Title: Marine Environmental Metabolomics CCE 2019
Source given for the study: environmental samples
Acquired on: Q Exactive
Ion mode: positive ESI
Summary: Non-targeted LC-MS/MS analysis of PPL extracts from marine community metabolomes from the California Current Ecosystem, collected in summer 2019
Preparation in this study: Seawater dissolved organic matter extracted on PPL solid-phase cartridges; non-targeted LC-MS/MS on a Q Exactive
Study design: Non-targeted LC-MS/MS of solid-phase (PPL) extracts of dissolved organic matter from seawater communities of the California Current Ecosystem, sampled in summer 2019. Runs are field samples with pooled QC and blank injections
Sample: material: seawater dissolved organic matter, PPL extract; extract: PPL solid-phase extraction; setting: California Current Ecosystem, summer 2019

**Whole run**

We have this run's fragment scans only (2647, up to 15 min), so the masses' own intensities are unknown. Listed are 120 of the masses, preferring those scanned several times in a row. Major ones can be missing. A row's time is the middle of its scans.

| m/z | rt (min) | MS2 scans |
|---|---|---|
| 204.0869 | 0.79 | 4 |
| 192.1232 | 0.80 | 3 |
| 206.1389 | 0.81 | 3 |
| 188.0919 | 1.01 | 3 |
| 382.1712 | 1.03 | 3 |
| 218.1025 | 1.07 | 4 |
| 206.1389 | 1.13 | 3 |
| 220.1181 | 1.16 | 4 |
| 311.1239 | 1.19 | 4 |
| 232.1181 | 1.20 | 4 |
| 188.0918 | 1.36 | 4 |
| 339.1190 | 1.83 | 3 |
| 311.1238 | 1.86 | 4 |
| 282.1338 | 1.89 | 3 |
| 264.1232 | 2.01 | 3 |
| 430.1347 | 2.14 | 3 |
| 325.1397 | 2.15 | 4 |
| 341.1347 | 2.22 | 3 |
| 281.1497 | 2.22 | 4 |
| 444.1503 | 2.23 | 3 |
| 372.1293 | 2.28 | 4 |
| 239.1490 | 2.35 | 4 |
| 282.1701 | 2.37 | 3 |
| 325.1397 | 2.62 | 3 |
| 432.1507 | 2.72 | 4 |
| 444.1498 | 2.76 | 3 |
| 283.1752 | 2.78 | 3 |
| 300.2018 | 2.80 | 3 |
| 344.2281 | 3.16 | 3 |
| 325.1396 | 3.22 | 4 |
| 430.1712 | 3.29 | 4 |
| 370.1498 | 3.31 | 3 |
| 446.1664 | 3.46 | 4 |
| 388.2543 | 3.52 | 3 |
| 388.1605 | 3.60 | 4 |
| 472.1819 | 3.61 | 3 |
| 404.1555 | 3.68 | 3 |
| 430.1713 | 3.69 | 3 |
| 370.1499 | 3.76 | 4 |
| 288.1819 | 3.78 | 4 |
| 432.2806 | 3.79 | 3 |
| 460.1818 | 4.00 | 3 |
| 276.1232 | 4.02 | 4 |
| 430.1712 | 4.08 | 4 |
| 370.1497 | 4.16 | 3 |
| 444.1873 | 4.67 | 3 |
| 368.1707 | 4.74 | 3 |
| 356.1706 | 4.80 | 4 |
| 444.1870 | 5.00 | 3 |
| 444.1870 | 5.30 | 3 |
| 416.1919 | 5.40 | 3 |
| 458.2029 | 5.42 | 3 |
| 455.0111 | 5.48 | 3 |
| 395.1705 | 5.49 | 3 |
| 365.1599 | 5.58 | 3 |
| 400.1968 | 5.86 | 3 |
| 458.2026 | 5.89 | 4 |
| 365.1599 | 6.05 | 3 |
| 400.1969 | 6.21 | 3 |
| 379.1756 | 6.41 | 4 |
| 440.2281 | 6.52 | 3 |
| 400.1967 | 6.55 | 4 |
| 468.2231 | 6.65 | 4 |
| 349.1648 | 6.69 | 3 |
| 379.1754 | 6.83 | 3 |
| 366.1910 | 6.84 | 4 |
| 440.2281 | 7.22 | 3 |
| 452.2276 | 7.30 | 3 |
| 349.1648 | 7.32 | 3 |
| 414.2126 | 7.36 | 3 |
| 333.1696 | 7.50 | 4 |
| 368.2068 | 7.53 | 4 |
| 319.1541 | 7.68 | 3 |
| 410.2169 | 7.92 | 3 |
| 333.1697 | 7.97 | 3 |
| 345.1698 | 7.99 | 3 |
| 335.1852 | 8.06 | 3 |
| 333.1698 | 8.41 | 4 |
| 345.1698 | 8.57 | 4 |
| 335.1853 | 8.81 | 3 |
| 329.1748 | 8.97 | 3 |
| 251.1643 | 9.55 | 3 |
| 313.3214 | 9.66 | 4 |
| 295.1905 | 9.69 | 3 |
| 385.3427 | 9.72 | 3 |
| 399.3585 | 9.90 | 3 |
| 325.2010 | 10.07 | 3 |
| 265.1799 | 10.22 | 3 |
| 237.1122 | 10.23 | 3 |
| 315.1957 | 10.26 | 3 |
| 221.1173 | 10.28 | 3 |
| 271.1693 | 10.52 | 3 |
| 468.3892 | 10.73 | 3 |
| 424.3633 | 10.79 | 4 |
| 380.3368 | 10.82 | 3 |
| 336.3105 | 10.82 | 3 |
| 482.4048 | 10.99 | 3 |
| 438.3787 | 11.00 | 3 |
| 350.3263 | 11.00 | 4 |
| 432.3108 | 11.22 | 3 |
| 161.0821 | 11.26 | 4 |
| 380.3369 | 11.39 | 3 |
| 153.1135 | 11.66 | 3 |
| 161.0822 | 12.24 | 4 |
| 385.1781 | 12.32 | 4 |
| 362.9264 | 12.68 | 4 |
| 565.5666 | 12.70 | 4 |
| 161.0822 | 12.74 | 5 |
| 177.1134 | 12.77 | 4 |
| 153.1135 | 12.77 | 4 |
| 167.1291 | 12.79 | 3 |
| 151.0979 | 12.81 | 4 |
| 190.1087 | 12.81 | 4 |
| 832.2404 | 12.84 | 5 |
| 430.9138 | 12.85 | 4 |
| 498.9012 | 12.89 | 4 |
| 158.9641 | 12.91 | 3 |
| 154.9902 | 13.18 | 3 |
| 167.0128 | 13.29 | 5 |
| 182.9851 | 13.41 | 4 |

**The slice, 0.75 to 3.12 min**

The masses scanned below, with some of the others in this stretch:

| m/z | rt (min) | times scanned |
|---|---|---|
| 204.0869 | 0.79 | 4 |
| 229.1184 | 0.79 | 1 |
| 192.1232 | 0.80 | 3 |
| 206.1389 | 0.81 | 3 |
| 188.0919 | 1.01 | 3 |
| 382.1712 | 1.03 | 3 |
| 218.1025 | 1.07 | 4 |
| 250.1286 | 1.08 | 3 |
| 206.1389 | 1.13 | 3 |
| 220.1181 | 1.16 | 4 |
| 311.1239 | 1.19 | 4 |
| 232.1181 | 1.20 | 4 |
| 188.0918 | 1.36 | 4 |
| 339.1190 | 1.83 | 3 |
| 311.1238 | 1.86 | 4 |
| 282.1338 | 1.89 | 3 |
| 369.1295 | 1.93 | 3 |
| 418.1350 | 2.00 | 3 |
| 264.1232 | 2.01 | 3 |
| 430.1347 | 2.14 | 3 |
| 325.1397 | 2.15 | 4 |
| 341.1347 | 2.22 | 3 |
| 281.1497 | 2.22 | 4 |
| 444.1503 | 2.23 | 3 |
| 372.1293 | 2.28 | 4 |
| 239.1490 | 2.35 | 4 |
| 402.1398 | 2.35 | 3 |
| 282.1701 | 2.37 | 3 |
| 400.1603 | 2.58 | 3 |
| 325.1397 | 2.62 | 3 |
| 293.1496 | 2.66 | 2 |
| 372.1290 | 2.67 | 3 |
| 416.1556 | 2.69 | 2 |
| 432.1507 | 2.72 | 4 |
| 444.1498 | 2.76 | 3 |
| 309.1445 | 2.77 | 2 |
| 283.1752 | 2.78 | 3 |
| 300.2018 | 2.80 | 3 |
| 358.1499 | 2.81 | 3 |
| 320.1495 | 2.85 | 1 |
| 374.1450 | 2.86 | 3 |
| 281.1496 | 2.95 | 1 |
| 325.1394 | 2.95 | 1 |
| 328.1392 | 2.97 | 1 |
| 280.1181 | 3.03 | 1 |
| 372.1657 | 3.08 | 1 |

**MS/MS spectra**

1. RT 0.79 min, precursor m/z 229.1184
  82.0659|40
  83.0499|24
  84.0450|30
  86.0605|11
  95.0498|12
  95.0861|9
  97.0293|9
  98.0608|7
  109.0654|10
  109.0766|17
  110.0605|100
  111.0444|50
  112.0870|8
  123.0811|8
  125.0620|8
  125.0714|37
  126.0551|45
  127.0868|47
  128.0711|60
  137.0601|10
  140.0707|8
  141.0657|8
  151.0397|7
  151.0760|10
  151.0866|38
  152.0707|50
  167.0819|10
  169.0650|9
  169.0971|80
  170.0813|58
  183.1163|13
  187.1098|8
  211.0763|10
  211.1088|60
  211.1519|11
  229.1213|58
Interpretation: Precursor loses H2O to 211.1088, C2H4O2 to 169.0971. Small ions: 167.0819 C8H11N2O2+, 140.0707 C7H10NO2+, 128.0711 C6H10NO2+, 127.0868 C6H11N2O+, 126.0551 C6H8NO2+, 125.0714 C6H9N2O+, 123.0811 C8H11O+, 112.0870 C5H10N3+, 111.0444 C6H7O2+, 110.0605 C6H8NO+, 109.0766 C6H9N2+, 109.0654 C7H9O+, 98.0608 C5H8NO+, 97.0293 C5H5O2+, 95.0861 C7H11+, 95.0498 C6H7O+, 86.0605 C4H8NO+, 84.0450 C4H6NO+, 83.0499 C5H7O+, 82.0659 C5H8N+.

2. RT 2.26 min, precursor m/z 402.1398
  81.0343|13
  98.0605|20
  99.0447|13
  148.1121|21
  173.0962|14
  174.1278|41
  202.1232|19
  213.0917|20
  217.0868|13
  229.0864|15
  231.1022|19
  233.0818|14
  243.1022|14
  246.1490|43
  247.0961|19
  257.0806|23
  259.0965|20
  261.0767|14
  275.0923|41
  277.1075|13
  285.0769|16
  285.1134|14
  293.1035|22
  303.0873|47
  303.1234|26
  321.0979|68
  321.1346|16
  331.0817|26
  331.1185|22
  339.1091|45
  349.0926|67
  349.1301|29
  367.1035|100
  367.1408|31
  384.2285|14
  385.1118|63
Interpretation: Ion formula C17H24NO10+; adduct and structure open. Confidence 0.97.
Peak assignments:
- m/z 367.1035 C17H19O9+ (loss of H2O + NH3)
- m/z 349.0926 C17H17O8+ (loss of 2 H2O + NH3)
- m/z 339.1091 C16H19O8+ (loss of CH5NO2)
- m/z 331.0817 C17H15O7+
- m/z 321.0979 C16H17O7+
- m/z 303.0873 C16H15O6+
- m/z 293.1035 C15H17O6+
- m/z 285.0769 C16H13O5+
- m/z 277.1075 C15H17O5+
- m/z 275.0923 C15H15O5+
- m/z 261.0767 C14H13O5+
- m/z 259.0965 C15H15O4+
- m/z 246.1490 C15H20NO2+
- m/z 243.1022 C15H15O3+
- m/z 233.0818 C13H13O4+
- m/z 231.1022 C14H15O3+
- m/z 229.0864 C14H13O3+
- m/z 217.0868 C13H13O3+
- m/z 213.0917 C14H13O2+
- m/z 202.1232 C13H16NO+
- m/z 174.1278 C12H16N+
- m/z 173.0962 C12H13O+
- m/z 99.0447 C5H7O2+
- m/z 81.0343 C5H5O+

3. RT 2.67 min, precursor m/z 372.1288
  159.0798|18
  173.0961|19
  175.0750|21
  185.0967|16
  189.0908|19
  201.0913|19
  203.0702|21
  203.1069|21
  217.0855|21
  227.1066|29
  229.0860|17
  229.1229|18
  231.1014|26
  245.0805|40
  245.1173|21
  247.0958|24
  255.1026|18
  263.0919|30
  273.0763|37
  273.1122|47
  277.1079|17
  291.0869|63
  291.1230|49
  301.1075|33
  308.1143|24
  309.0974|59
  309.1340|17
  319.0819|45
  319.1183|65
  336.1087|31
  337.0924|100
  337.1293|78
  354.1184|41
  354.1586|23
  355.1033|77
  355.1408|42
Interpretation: Ion formula C16H22NO9+; adduct and structure open. Confidence 1.00.
Peak assignments:
- m/z 355.1033 C16H19O9+ (loss of NH3)
- m/z 354.1184 C16H20NO8+ (loss of H2O)
- m/z 337.0924 C16H17O8+ (loss of H2O + NH3)
- m/z 336.1087 C16H18NO7+ (loss of 2 H2O)
- m/z 319.0819 C16H15O7+ (loss of 2 H2O + NH3)
- m/z 309.0974 C15H17O7+ (loss of CH5NO2)
- m/z 308.1143 C15H18NO6+ (loss of CH2O2 + H2O)
- m/z 291.0869 C15H15O6+
- m/z 277.1079 C15H17O5+ (loss of CH5NO4)
- m/z 273.0763 C15H13O5+
- m/z 263.0919 C14H15O5+
- m/z 245.1173 C15H17O3+
- m/z 229.1229 C15H17O2+
- m/z 229.0860 C14H13O3+
- m/z 227.1066 C15H15O2+
- m/z 203.1069 C13H15O2+
- m/z 203.0702 C12H11O3+
- m/z 201.0913 C13H13O2+
- m/z 189.0908 C12H13O2+
- m/z 185.0967 C13H13O+
- m/z 173.0961 C12H13O+

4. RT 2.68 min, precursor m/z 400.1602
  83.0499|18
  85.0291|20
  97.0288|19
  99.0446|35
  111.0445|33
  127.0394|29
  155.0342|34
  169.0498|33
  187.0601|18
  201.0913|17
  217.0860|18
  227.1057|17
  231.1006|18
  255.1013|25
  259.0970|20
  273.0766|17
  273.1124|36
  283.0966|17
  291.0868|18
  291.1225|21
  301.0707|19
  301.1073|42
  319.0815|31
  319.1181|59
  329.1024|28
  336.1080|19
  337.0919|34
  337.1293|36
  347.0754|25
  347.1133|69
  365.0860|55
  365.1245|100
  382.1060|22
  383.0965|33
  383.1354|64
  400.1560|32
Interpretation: Likely formula C18H22O9 ([M+NH4]+, ion C18H26NO9+). Confidence 0.96.
Peak assignments:
- m/z 383.1354 C18H23O9+ (loss of NH3)
- m/z 365.1245 C18H21O8+ (loss of H2O + NH3)
- m/z 347.1133 C18H19O7+ (loss of 2 H2O + NH3)
- m/z 337.1293 C17H21O7+ (loss of CH5NO2)
- m/z 336.1080 C16H18NO7+
- m/z 329.1024 C18H17O6+
- m/z 319.1181 C17H19O6+
- m/z 319.0815 C16H15O7+
- m/z 301.1073 C17H17O5+
- m/z 301.0707 C16H13O6+
- m/z 291.0868 C15H15O6+
- m/z 283.0966 C17H15O4+
- m/z 273.1124 C16H17O4+
- m/z 273.0766 C15H13O5+
- m/z 259.0970 C15H15O4+
- m/z 217.0860 C13H13O3+
- m/z 201.0913 C13H13O2+
- m/z 187.0601 C8H11O5+
- m/z 169.0498 C8H9O4+
- m/z 155.0342 C7H7O4+
- m/z 127.0394 C6H7O3+
- m/z 111.0445 C6H7O2+
- m/z 99.0446 C5H7O2+
- m/z 97.0288 C5H5O2+
- m/z 85.0291 C4H5O2+
- m/z 83.0499 C5H7O+

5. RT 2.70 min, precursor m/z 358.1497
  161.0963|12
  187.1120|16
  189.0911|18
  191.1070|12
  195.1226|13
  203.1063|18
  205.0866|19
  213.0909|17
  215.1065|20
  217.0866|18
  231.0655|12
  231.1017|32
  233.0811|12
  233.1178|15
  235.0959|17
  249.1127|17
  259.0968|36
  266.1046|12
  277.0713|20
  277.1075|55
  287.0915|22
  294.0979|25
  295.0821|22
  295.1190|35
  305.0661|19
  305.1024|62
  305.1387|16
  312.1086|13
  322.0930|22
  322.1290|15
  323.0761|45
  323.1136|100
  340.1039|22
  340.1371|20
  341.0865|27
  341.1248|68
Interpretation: Ion formula C16H24NO8+; adduct and structure open. Confidence 1.00.
Peak assignments:
- m/z 341.1248 C16H21O8+ (loss of NH3)
- m/z 323.1136 C16H19O7+ (loss of H2O + NH3)
- m/z 322.1290 C16H20NO6+ (loss of 2 H2O)
- m/z 312.1086 C14H18NO7+ (loss of C2H6O)
- m/z 305.1024 C16H17O6+ (loss of 2 H2O + NH3)
- m/z 295.1190 C15H19O6+ (loss of CH5NO2)
- m/z 295.0821 C14H15O7+
- m/z 294.0979 C14H16NO6+
- m/z 287.0915 C16H15O5+
- m/z 277.1075 C15H17O5+
- m/z 277.0713 C14H13O6+
- m/z 259.0968 C15H15O4+
- m/z 249.1127 C14H17O4+
- m/z 233.1178 C14H17O3+
- m/z 233.0811 C13H13O4+
- m/z 231.1017 C14H15O3+
- m/z 231.0655 C13H11O4+
- m/z 217.0866 C13H13O3+
- m/z 213.0909 C14H13O2+
- m/z 205.0866 C12H13O3+
- m/z 195.1226 C8H19O5+
- m/z 191.1070 C12H15O2+
- m/z 189.0911 C12H13O2+
- m/z 187.1120 C13H15O+
- m/z 161.0963 C11H13O+

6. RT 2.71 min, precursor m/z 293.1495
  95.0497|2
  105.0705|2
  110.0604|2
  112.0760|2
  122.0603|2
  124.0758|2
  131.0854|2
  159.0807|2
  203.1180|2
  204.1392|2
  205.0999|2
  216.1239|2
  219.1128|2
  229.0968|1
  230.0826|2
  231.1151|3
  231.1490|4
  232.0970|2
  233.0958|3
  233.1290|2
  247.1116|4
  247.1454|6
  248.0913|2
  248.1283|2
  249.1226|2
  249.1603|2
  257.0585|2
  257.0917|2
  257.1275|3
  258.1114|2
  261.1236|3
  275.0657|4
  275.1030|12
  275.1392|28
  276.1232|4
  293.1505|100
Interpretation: Ion formula C15H21N2O4+; adduct and structure open. Confidence 1.00.
Peak assignments:
- m/z 293.1505 C15H21N2O4+ precursor
- m/z 276.1232 C15H18NO4+ (loss of NH3)
- m/z 275.1392 C15H19N2O3+ (loss of H2O)
- m/z 261.1236 C14H17N2O3+ (loss of CH4O)
- m/z 249.1603 C14H21N2O2+ (loss of CO2)
- m/z 248.1283 C14H18NO3+ (loss of CH3NO)
- m/z 247.1454 C14H19N2O2+ (loss of CH2O2)
- m/z 233.1290 C13H17N2O2+ (loss of C2H4O2)
- m/z 232.0970 C13H14NO3+ (loss of C2H7NO)
- m/z 230.0826 C13H12NO3+
- m/z 219.1128 C12H15N2O2+ (loss of C3H6O2)
- m/z 216.1239 C10H18NO4+ (loss of C5H3N)
- m/z 204.1392 C13H18NO+ (loss of C2H3NO3)
- m/z 203.1180 C12H15N2O+ (loss of C3H6O3)
- m/z 159.0807 C11H11O+
- m/z 131.0854 C10H11+
- m/z 124.0758 C7H10NO+
- m/z 122.0603 C7H8NO+
- m/z 112.0760 C6H10NO+
- m/z 110.0604 C6H8NO+
- m/z 105.0705 C8H9+
- m/z 95.0497 C6H7O+

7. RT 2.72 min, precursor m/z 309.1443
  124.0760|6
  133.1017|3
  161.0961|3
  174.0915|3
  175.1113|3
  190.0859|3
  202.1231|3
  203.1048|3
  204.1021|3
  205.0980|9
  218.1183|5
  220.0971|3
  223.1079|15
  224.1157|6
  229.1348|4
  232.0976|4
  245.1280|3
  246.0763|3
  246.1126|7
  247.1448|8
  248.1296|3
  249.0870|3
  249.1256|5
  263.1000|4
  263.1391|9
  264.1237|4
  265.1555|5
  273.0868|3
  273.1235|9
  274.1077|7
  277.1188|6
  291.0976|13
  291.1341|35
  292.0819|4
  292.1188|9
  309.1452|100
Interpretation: Ion formula C15H21N2O5+; adduct and structure open. Confidence 0.99.
Peak assignments:
- m/z 309.1452 C15H21N2O5+ precursor
- m/z 292.1188 C15H18NO5+ (loss of NH3)
- m/z 291.1341 C15H19N2O4+ (loss of H2O)
- m/z 277.1188 C14H17N2O4+ (loss of CH4O)
- m/z 274.1077 C15H16NO4+ (loss of H2O + NH3)
- m/z 273.1235 C15H17N2O3+ (loss of 2 H2O)
- m/z 265.1555 C14H21N2O3+ (loss of CO2)
- m/z 264.1237 C14H18NO4+ (loss of CH3NO)
- m/z 263.1391 C14H19N2O3+ (loss of CH2O2)
- m/z 249.0870 C12H13N2O4+ (loss of C3H8O)
- m/z 248.1296 C14H18NO3+ (loss of CH3NO2)
- m/z 247.1448 C14H19N2O2+ (loss of CH2O3)
- m/z 246.1126 C14H16NO3+ (loss of CH5NO2)
- m/z 246.0763 C13H12NO4+
- m/z 232.0976 C13H14NO3+ (loss of C2H7NO2)
- m/z 229.1348 C14H17N2O+ (loss of CH4O4)
- m/z 224.1157 C11H16N2O3+•
- m/z 223.1079 C11H15N2O3+ (loss of C4H6O2)
- m/z 220.0971 C12H14NO3+ (loss of C3H7NO2)
- m/z 218.1183 C13H16NO2+ (loss of C2H5NO3)
- m/z 205.0980 C11H13N2O2+
- m/z 204.1021 C12H14NO2+
- m/z 202.1231 C13H16NO+
- m/z 174.0915 C11H12NO+
- m/z 161.0961 C11H13O+
- m/z 124.0760 C7H10NO+

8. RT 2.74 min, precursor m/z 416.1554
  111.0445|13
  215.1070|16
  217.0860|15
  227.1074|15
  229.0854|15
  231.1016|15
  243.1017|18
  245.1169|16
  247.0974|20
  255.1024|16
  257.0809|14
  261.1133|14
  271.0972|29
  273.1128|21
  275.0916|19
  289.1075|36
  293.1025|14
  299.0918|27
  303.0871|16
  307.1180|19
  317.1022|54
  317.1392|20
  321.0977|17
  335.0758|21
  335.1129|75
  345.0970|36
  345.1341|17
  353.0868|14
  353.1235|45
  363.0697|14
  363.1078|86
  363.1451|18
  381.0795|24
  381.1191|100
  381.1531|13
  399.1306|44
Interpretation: Likely formula C18H22O10 ([M+NH4]+, ion C18H26NO10+). Confidence 0.98.
Peak assignments:
- m/z 399.1306 C18H23O10+ (loss of NH3)
- m/z 381.1191 C18H21O9+ (loss of H2O + NH3)
- m/z 363.1078 C18H19O8+ (loss of 2 H2O + NH3)
- m/z 353.1235 C17H21O8+ (loss of CH5NO2)
- m/z 353.0868 C16H17O9+
- m/z 345.0970 C18H17O7+
- m/z 335.1129 C17H19O7+
- m/z 321.0977 C16H17O7+
- m/z 317.1022 C17H17O6+
- m/z 307.1180 C16H19O6+
- m/z 303.0871 C16H15O6+
- m/z 299.0918 C17H15O5+
- m/z 293.1025 C15H17O6+
- m/z 289.1075 C16H17O5+
- m/z 275.0916 C15H15O5+
- m/z 273.1128 C16H17O4+
- m/z 271.0972 C16H15O4+
- m/z 261.1133 C15H17O4+
- m/z 257.0809 C15H13O4+
- m/z 255.1024 C16H15O3+
- m/z 247.0974 C14H15O4+
- m/z 243.1017 C15H15O3+
- m/z 231.1016 C14H15O3+
- m/z 227.1074 C15H15O2+
- m/z 217.0860 C13H13O3+
- m/z 215.1070 C14H15O2+
- m/z 111.0445 C6H7O2+

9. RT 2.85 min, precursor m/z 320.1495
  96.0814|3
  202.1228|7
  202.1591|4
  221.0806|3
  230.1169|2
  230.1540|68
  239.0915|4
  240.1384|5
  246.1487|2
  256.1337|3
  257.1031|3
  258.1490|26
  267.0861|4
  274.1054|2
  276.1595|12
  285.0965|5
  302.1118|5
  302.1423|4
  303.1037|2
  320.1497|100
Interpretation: Likely formula C17H21NO5 ([M+H]+, ion C17H22NO5+). Confidence 0.88.
Peak assignments:
- m/z 320.1497 C17H22NO5+ precursor
- m/z 276.1595 C16H22NO3+ (loss of CO2)
- m/z 258.1490 C16H20NO2+ (loss of CH2O3)
- m/z 240.1384 C16H18NO+ (loss of CH4O4)
- m/z 239.0915 C12H15O5+ (loss of C5H7N)
- m/z 230.1540 C15H20NO+ (loss of C2H2O4)
- m/z 202.1591 C14H20N+
- m/z 202.1228 C13H16NO+
- m/z 96.0814 C6H10N+

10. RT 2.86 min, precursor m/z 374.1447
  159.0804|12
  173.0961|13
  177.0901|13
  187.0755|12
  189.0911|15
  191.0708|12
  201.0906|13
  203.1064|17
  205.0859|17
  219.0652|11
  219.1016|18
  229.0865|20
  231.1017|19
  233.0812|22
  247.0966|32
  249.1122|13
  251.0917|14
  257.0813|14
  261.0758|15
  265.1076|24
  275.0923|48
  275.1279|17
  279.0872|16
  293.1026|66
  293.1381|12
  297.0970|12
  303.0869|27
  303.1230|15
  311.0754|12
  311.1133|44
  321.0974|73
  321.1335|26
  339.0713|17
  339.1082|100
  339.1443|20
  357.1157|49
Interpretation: Likely formula C16H20O9 ([M+NH4]+, ion C16H24NO9+). Confidence 0.99.
Peak assignments:
- m/z 339.1082 C16H19O8+ (loss of H2O + NH3)
- m/z 321.0974 C16H17O7+ (loss of 2 H2O + NH3)
- m/z 311.1133 C15H19O7+ (loss of CH5NO2)
- m/z 303.0869 C16H15O6+
- m/z 297.0970 C14H17O7+ (loss of C2H7NO2)
- m/z 293.1026 C15H17O6+
- m/z 279.0872 C14H15O6+
- m/z 275.0923 C15H15O5+
- m/z 265.1076 C14H17O5+
- m/z 261.0758 C14H13O5+
- m/z 257.0813 C15H13O4+
- m/z 251.0917 C13H15O5+
- m/z 249.1122 C14H17O4+
- m/z 247.0966 C14H15O4+
- m/z 233.0812 C13H13O4+
- m/z 231.1017 C14H15O3+
- m/z 229.0865 C14H13O3+
- m/z 219.1016 C13H15O3+
- m/z 205.0859 C12H13O3+
- m/z 191.0708 C11H11O3+
- m/z 189.0911 C12H13O2+
- m/z 187.0755 C12H11O2+
- m/z 173.0961 C12H13O+
- m/z 159.0804 C11H11O+

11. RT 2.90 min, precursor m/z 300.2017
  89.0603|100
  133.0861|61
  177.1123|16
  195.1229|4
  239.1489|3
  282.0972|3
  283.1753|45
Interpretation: Hexaethylene glycol, OCCOCCOCCOCCOCCOCCO; C12H26O7, [M+NH4]+. No standard was run. Confidence 0.95. Likely class: Organooxygen compounds.
Peak assignments:
- m/z 283.1753 C12H27O7+ (loss of NH3)
- m/z 89.0603 C4H9O2+ (piece *CCOCCO)
Candidates for C12H26O7 [M+NH4]+, with the chance of each:
- Hexaethylene glycol, OCCOCCOCCOCCOCCOCCO 0.95
- none of these 0.05

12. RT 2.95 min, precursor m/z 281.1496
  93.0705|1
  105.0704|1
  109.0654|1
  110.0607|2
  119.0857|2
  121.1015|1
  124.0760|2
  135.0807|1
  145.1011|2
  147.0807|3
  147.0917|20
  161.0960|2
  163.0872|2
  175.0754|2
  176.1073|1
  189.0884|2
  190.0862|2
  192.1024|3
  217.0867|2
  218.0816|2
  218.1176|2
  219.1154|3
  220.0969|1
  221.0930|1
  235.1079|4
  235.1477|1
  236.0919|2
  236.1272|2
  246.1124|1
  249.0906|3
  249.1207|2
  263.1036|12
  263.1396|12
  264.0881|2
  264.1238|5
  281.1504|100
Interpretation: Ion formula C14H21N2O4+; adduct and structure open. Confidence 0.94.
Peak assignments:
- m/z 281.1504 C14H21N2O4+ precursor
- m/z 264.1238 C14H18NO4+ (loss of NH3)
- m/z 263.1396 C14H19N2O3+ (loss of H2O)
- m/z 236.0919 C12H14NO4+ (loss of C2H7N)
- m/z 235.1079 C12H15N2O3+ (loss of C2H6O)
- m/z 221.0930 C11H13N2O3+ (loss of C3H8O)
- m/z 220.0969 C12H14NO3+ (loss of C2H7NO)
- m/z 218.1176 C13H16NO2+ (loss of CH5NO2)
- m/z 218.0816 C12H12NO3+
- m/z 217.0867 C13H13O3+
- m/z 192.1024 C11H14NO2+ (loss of C3H7NO2)
- m/z 190.0862 C11H12NO2+ (loss of C3H9NO2)
- m/z 189.0884 C7H13N2O4+ (loss of C7H8)
- m/z 176.1073 C11H14NO+
- m/z 175.0754 C11H11O2+
- m/z 163.0872 C9H11N2O+
- m/z 161.0960 C11H13O+
- m/z 147.0917 C9H11N2+
- m/z 147.0807 C10H11O+
- m/z 135.0807 C9H11O+
- m/z 124.0760 C7H10NO+
- m/z 121.1015 C9H13+
- m/z 119.0857 C9H11+
- m/z 110.0607 C6H8NO+
- m/z 109.0654 C7H9O+
- m/z 105.0704 C8H9+
- m/z 93.0705 C7H9+

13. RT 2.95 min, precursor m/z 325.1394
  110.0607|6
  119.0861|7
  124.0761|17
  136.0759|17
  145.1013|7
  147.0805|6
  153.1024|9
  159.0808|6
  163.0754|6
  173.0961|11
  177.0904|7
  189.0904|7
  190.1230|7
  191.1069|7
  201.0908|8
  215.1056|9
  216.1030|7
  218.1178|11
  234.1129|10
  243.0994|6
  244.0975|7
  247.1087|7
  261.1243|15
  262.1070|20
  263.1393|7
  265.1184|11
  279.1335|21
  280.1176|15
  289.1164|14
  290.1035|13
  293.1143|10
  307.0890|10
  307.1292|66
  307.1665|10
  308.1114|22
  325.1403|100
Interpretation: Ion formula C15H21N2O6+; adduct and structure open. Confidence 0.99.
Peak assignments:
- m/z 325.1403 C15H21N2O6+ precursor
- m/z 307.1292 C15H19N2O5+ (loss of H2O)
- m/z 293.1143 C14H17N2O5+ (loss of CH4O)
- m/z 290.1035 C15H16NO5+ (loss of H2O + NH3)
- m/z 265.1184 C13H17N2O4+ (loss of C2H4O2)
- m/z 263.1393 C14H19N2O3+ (loss of CH2O3)
- m/z 261.1243 C14H17N2O3+ (loss of CH2O2 + H2O)
- m/z 247.1087 C13H15N2O3+ (loss of C2H6O3)
- m/z 244.0975 C14H14NO3+
- m/z 243.0994 C10H15N2O5+ (loss of C5H6O)
- m/z 234.1129 C13H16NO3+ (loss of C2H5NO3)
- m/z 218.1178 C13H16NO2+
- m/z 216.1030 C13H14NO2+
- m/z 201.0908 C13H13O2+
- m/z 191.1069 C12H15O2+
- m/z 190.1230 C12H16NO+
- m/z 173.0961 C12H13O+
- m/z 163.0754 C10H11O2+
- m/z 159.0808 C11H11O+
- m/z 153.1024 C8H13N2O+
- m/z 147.0805 C10H11O+
- m/z 136.0759 C8H10NO+
- m/z 124.0761 C7H10NO+
- m/z 119.0861 C9H11+
- m/z 110.0607 C6H8NO+

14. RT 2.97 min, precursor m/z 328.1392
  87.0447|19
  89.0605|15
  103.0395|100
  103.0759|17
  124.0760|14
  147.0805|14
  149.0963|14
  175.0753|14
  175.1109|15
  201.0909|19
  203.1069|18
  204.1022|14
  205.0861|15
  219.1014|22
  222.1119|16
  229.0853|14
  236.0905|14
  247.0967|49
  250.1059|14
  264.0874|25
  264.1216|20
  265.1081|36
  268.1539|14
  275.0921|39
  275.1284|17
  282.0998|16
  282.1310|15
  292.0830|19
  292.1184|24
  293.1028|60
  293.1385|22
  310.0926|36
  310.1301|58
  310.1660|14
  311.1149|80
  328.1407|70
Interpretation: Ion formula C15H22NO7+; adduct and structure open. Confidence 1.00.
Peak assignments:
- m/z 328.1407 C15H22NO7+ precursor
- m/z 310.1301 C15H20NO6+ (loss of H2O)
- m/z 293.1028 C15H17O6+ (loss of H2O + NH3)
- m/z 292.1184 C15H18NO5+ (loss of 2 H2O)
- m/z 275.0921 C15H15O5+ (loss of 2 H2O + NH3)
- m/z 265.1081 C14H17O5+ (loss of CH5NO2)
- m/z 264.0874 C13H14NO5+
- m/z 247.0967 C14H15O4+
- m/z 205.0861 C12H13O3+
- m/z 204.1022 C12H14NO2+
- m/z 203.1069 C13H15O2+
- m/z 201.0909 C13H13O2+
- m/z 175.0753 C11H11O2+
- m/z 149.0963 C10H13O+
- m/z 147.0805 C10H11O+
- m/z 124.0760 C7H10NO+
- m/z 103.0759 C5H11O2+
- m/z 103.0395 C4H7O3+
- m/z 89.0605 C4H9O2+
- m/z 87.0447 C4H7O2+

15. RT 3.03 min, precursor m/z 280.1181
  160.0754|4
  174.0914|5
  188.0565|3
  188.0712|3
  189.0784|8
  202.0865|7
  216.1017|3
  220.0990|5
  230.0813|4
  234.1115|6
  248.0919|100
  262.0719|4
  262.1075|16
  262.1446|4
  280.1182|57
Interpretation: Ion formula C14H18NO5+; adduct and structure open. Confidence 1.00.
Peak assignments:
- m/z 280.1182 C14H18NO5+ precursor
- m/z 262.1075 C14H16NO4+ (loss of H2O)
- m/z 248.0919 C13H14NO4+ (loss of CH4O)
- m/z 202.0865 C12H12NO2+ (loss of C2H6O3)
- m/z 174.0914 C11H12NO+

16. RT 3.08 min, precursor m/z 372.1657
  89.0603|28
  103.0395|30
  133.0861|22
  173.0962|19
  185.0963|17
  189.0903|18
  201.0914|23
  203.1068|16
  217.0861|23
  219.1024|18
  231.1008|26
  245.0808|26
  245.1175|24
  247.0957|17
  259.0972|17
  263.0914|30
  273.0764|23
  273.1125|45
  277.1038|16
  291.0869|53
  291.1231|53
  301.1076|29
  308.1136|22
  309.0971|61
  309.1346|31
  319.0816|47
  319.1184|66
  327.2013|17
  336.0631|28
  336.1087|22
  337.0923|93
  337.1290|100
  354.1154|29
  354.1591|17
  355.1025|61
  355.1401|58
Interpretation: Ion formula C17H26NO8+; adduct and structure open. Confidence 1.00.
Peak assignments:
- m/z 355.1401 C17H23O8+ (loss of NH3)
- m/z 337.1290 C17H21O7+ (loss of H2O + NH3)
- m/z 319.1184 C17H19O6+ (loss of 2 H2O + NH3)
- m/z 309.1346 C16H21O6+ (loss of CH5NO2)
- m/z 309.0971 C15H17O7+
- m/z 308.1136 C15H18NO6+
- m/z 301.1076 C17H17O5+
- m/z 291.1231 C16H19O5+
- m/z 291.0869 C15H15O6+
- m/z 273.1125 C16H17O4+
- m/z 273.0764 C15H13O5+
- m/z 259.0972 C15H15O4+
- m/z 245.1175 C15H17O3+
- m/z 245.0808 C14H13O4+
- m/z 219.1024 C13H15O3+
- m/z 203.1068 C13H15O2+
- m/z 201.0914 C13H13O2+
- m/z 185.0963 C13H13O+
- m/z 173.0962 C12H13O+
- m/z 103.0395 C4H7O3+
- m/z 89.0603 C4H9O2+

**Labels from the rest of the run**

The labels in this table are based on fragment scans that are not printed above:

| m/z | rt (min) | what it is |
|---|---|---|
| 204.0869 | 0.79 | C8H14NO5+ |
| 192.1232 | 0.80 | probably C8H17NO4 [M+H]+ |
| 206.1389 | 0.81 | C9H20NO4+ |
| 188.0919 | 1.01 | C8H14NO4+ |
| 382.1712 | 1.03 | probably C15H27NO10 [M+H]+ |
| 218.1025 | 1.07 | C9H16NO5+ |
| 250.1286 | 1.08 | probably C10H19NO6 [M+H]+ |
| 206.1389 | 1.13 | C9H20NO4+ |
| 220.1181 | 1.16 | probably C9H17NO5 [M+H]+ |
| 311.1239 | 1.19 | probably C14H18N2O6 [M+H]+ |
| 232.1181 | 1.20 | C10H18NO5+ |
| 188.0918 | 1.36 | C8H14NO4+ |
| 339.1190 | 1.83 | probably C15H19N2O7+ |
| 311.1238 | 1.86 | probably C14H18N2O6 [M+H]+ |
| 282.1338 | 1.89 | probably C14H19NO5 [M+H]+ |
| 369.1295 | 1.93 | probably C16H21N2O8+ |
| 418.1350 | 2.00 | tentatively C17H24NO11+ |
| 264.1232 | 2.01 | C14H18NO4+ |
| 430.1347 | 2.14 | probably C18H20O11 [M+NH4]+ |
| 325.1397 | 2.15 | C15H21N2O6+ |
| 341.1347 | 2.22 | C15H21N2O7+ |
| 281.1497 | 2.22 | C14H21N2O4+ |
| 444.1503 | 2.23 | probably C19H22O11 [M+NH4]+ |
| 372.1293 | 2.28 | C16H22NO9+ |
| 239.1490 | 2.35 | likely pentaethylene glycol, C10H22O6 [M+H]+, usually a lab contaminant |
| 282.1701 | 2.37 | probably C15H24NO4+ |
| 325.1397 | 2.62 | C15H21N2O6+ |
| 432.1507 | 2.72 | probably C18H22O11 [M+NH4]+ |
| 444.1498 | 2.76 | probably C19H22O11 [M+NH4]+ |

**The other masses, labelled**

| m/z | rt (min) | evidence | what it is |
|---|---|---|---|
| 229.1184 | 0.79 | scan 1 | no label |
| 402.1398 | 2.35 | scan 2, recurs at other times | C17H24NO10+ (perhaps background, or a peak's tail) |
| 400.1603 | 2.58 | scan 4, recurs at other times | probably C18H22O9 [M+NH4]+ (perhaps background, or a peak's tail) |
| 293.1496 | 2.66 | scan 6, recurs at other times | C15H21N2O4+ (perhaps background, or a peak's tail) |
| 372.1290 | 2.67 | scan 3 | C16H22NO9+ |
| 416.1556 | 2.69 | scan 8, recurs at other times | probably C18H22O10 [M+NH4]+ (perhaps background, or a peak's tail) |
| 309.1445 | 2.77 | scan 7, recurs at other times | C15H21N2O5+ (perhaps background, or a peak's tail) |
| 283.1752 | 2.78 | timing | probably [M+H]+ of the molecule that gives 300.2018 (Hexaethylene glycol), usually a lab contaminant |
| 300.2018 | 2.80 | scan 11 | Hexaethylene glycol, C12H26O7 [M+NH4]+, usually a lab contaminant |
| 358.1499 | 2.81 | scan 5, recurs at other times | C16H24NO8+ (perhaps background, or a peak's tail) |
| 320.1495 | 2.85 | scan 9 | probably C17H21NO5 [M+H]+ |
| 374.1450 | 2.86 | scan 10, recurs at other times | probably C16H20O9 [M+NH4]+ (perhaps background, or a peak's tail) |
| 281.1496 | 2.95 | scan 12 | C14H21N2O4+ |
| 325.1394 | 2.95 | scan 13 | C15H21N2O6+ |
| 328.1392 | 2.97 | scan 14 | C15H22NO7+ |
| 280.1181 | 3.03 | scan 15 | C14H18NO5+ |
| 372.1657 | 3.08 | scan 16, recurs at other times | C17H26NO8+ (perhaps background, or a peak's tail) |

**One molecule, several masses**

- At 2.80 min, 2 masses probably come from one molecule, Hexaethylene glycol (C12H26O7), usually a lab contaminant: 300.2018 [M+NH4]+ and 283.1752 [M+H]+.